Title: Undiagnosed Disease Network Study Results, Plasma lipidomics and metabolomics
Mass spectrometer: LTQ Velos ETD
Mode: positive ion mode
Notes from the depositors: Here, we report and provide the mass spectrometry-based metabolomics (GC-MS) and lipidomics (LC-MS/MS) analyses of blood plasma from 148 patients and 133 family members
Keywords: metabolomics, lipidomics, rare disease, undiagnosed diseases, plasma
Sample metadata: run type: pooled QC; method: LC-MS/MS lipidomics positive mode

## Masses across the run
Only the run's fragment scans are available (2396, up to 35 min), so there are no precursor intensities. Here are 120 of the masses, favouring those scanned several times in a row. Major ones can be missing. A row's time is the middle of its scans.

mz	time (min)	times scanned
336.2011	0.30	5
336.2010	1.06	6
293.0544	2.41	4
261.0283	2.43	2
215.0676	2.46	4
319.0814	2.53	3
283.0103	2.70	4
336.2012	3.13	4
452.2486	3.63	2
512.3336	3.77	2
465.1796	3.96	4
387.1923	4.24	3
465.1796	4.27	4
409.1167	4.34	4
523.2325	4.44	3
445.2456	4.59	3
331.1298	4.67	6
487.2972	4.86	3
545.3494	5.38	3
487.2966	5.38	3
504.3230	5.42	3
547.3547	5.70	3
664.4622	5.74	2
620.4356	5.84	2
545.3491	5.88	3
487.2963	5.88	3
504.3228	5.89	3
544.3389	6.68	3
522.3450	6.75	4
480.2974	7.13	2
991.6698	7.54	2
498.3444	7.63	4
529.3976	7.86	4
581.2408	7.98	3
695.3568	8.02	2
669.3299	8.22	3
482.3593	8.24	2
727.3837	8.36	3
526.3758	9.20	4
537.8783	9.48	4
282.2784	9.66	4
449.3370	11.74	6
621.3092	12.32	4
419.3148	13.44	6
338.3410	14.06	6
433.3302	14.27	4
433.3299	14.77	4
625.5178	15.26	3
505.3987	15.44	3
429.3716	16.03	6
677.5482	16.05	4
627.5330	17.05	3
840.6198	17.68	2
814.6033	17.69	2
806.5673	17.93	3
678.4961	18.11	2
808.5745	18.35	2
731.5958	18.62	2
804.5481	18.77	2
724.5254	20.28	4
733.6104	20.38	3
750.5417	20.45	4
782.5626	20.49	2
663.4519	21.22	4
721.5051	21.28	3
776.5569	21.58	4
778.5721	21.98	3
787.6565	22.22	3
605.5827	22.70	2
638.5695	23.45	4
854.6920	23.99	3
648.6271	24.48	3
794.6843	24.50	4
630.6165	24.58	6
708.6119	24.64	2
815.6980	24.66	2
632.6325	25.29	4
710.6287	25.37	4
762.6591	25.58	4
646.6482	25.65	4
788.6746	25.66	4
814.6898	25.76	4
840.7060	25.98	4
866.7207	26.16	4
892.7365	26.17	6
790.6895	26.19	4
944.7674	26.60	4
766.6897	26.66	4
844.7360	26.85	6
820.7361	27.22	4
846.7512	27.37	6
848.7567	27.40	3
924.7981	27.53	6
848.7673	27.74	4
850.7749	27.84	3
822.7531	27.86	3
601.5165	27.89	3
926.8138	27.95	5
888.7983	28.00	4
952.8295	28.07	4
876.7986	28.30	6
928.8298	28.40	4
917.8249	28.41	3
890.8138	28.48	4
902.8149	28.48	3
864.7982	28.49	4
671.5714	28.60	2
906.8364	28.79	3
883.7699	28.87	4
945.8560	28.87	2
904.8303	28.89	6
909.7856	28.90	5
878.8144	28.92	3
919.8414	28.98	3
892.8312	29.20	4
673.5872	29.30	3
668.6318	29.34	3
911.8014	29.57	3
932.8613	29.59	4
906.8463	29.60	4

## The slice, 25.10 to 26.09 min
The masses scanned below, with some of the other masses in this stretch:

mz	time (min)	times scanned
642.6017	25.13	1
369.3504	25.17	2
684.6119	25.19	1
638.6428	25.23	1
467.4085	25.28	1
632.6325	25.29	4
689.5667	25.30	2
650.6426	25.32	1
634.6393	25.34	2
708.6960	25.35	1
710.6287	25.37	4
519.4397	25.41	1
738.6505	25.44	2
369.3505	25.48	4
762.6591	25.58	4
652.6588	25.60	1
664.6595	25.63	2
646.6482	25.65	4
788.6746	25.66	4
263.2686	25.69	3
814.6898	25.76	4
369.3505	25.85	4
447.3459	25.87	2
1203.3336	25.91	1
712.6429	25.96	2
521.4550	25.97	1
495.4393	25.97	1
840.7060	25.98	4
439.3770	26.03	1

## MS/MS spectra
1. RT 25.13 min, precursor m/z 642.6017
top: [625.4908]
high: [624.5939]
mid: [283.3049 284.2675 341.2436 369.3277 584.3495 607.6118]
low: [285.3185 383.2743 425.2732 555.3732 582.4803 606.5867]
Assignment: Losses from the precursor: H2O to 624.5939. Tentative composition C39H80NO5+.

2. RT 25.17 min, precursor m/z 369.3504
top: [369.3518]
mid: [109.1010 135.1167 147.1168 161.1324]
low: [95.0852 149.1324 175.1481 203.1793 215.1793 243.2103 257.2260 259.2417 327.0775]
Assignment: Assigned product ions: 175.1481 C13H19+, 161.1324 C12H17+, 147.1168 C11H15+, 135.1167 C10H15+, 109.1010 C8H13+, 95.0852 C7H11+. Composition C27H45+; not identified further. Likely class: Steroids and steroid derivatives.

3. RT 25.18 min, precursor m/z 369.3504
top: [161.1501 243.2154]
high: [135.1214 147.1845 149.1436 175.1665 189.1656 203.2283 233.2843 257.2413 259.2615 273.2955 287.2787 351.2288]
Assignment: Composition C27H45+; not identified further. A better scan would help confirm this.

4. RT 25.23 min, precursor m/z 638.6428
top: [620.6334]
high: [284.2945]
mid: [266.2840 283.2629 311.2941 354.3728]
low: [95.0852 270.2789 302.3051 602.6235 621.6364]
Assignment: Losses from the precursor: H2O to 620.6334. Probably Cer 41:0;O2, C41H83NO3, as [M+H]+.

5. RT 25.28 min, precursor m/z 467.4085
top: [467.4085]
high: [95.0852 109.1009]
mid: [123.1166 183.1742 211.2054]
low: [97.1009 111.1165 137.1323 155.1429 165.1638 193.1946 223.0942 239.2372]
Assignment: Tentative composition C29H55O4+.

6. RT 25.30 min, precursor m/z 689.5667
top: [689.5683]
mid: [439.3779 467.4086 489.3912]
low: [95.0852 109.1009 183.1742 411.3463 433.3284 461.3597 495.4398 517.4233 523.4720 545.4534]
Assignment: Tentative composition C41H78NaO6+.

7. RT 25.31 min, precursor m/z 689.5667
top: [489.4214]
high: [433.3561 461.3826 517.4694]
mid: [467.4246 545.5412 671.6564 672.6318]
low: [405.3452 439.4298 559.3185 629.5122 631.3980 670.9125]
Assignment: Composition C41H78NaO6+; not identified further. A better scan would help confirm this.

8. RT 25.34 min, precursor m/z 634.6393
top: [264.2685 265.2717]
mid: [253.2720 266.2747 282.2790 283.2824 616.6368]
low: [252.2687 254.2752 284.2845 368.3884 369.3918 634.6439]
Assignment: Tentative composition C42H82NO2+. What was isolated is the M+2 isotope of that ion.

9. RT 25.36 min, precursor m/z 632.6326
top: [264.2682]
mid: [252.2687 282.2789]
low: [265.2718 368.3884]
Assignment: Fragment formulas: 282.2789 C18H36NO+, 264.2682 C18H34N+, 252.2687 C17H34N+. Composition C42H82NO2+; not identified further. Likely class: Sphingolipids.

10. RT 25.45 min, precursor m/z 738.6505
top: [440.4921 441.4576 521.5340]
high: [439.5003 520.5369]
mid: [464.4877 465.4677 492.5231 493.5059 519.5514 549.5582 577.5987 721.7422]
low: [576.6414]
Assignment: Tentative composition C45H86NO6+. What was isolated is the M+2 isotope of that ion.

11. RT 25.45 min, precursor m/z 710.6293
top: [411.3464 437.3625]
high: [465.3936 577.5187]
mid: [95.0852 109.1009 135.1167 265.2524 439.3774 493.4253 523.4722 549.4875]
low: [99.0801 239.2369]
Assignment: triacylglycerol; TG 40:1; C43H80O6; [M+NH4]+.

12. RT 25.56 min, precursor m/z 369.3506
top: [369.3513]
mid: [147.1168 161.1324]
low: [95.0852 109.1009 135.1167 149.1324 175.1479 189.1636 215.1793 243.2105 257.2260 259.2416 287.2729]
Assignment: Peaks explained: 175.1479 C13H19+, 161.1324 C12H17+, 147.1168 C11H15+, 135.1167 C10H15+. Composition C27H45+; not identified further. Likely class: Steroids and steroid derivatives.

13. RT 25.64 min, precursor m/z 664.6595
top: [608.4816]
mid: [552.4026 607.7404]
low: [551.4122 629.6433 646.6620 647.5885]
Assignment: Composition C43H86NO3+; not identified further. A better scan would help confirm this. Much of the strong signal is not assigned to this ion.

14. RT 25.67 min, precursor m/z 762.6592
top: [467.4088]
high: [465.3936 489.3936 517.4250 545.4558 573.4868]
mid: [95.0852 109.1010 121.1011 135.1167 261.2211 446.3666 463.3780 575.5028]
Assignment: [M+NH4]+ of TG 44:3, C47H84O6 (rule-based lipid annotation).

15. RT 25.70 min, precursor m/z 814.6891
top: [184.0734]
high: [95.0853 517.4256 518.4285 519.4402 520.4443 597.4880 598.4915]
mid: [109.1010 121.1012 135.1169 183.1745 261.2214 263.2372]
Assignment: Lipid: TG 48:5 (C51H88O6, [M+NH4]+).

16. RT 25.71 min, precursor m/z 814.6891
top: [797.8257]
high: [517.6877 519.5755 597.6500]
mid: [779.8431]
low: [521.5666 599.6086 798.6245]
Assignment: Tentative composition C51H92NO6+. A better scan would help confirm this. Much of the strong signal is not assigned to this ion.

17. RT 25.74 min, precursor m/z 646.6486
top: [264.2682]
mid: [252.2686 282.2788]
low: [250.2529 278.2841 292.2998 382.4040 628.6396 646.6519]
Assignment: The fragments point to ceramide: Cer 18:1;O2/25:0, C43H85NO3, [M+H-H2O]+.

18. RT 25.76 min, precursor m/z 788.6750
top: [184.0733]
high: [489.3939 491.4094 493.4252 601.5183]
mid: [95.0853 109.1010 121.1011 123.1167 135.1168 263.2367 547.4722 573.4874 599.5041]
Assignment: triacylglycerol; TG 46:4; C49H86O6; [M+NH4]+. Sum composition; the individual chains are not resolved.

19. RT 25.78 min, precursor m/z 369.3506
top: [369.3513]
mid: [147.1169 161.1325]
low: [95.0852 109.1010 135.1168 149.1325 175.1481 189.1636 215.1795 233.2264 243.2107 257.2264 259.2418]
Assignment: Composition C27H45+; not identified further. Likely class: Steroids and steroid derivatives.

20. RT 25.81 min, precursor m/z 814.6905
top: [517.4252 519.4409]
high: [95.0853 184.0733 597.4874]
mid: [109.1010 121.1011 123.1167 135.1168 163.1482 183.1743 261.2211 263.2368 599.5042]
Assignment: triacylglycerol; TG 48:5; C51H88O6; [M+NH4]+.

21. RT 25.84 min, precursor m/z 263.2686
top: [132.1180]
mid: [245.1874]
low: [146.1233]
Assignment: Tentative composition C14H35N2O2+. A better scan would help confirm this. Much of the strong signal is not assigned to this ion.

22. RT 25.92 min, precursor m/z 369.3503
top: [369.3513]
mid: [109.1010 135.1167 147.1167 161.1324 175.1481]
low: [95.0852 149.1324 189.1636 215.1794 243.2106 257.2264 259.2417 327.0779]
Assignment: Peaks explained: 161.1324 C12H17+, 147.1167 C11H15+, 135.1167 C10H15+, 109.1010 C8H13+. Composition C27H45+; not identified further. Likely class: Steroids and steroid derivatives. May be an in-source fragment.

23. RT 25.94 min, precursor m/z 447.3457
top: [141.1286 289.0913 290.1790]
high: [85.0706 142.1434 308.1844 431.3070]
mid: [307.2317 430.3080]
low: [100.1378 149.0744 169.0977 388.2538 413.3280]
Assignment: Tentative composition C28H47O4+. Much of the strong signal is not assigned to this ion.

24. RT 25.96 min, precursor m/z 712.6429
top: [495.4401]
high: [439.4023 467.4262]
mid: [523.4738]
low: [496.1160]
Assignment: Composition C43H86NO6+; not identified further. Likely class: Glycerolipids.

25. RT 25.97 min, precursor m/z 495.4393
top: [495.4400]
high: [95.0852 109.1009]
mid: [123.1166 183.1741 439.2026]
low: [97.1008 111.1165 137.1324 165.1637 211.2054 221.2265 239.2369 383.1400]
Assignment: Assigned ions: 109.1009 C8H13+, 95.0852 C7H11+. Tentative composition C31H59O4+.

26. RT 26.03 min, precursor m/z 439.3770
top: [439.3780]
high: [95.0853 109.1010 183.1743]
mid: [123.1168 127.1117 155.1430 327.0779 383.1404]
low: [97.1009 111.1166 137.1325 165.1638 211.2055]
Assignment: Fragment formulas: 183.1743 C12H23O+, 109.1010 C8H13+, 95.0853 C7H11+. Tentative composition C27H51O4+. Likely class: Glycerolipids.

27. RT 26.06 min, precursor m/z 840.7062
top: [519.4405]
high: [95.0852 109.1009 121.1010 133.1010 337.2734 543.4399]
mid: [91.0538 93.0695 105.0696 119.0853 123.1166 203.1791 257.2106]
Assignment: Level 3: TG 50:6 | C53H90O6 | [M+NH4]+.

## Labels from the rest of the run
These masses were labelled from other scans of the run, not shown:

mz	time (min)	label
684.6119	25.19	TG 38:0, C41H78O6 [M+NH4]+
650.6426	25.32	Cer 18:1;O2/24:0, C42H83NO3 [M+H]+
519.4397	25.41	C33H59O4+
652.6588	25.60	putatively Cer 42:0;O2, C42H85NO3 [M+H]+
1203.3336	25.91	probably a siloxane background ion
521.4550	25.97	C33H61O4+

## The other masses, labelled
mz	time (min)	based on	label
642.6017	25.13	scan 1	tentatively C39H80NO5+
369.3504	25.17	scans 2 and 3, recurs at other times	C27H45+ (perhaps background, or a peak's tail)
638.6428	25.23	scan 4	likely Cer 41:0;O2, C41H83NO3 [M+H]+
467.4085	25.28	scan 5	tentatively C29H55O4+
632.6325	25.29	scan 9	C42H82NO2+
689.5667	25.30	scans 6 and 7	tentatively C41H78NaO6+
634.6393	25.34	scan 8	perhaps an isotope peak of C42H82NO2+
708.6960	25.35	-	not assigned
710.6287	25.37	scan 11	TG 40:1, C43H80O6 [M+NH4]+
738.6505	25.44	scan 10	perhaps an isotope peak of C45H86NO6+
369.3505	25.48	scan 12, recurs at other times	C27H45+ (perhaps background, or a peak's tail)
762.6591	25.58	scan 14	TG 44:3, C47H84O6 [M+NH4]+
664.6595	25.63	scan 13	probably C43H86NO3+ (the spectrum may be mixed)
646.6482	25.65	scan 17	Cer 18:1;O2/25:0, C43H85NO3 [M+H-H2O]+
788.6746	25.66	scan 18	TG 46:4, C49H86O6 [M+NH4]+
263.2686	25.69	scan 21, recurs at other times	tentatively C14H35N2O2+ (the spectrum may be mixed) (perhaps background, or a peak's tail)
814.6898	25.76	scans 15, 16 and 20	TG 48:5, C51H88O6 [M+NH4]+
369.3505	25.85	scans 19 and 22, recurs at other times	C27H45+ (perhaps background, or a peak's tail)
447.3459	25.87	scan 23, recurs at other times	tentatively C28H47O4+ (the spectrum may be mixed) (perhaps background, or a peak's tail)
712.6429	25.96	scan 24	C43H86NO6+
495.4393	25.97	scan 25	tentatively C31H59O4+
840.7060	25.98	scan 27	TG 50:6, C53H90O6 [M+NH4]+
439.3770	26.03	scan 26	tentatively C27H51O4+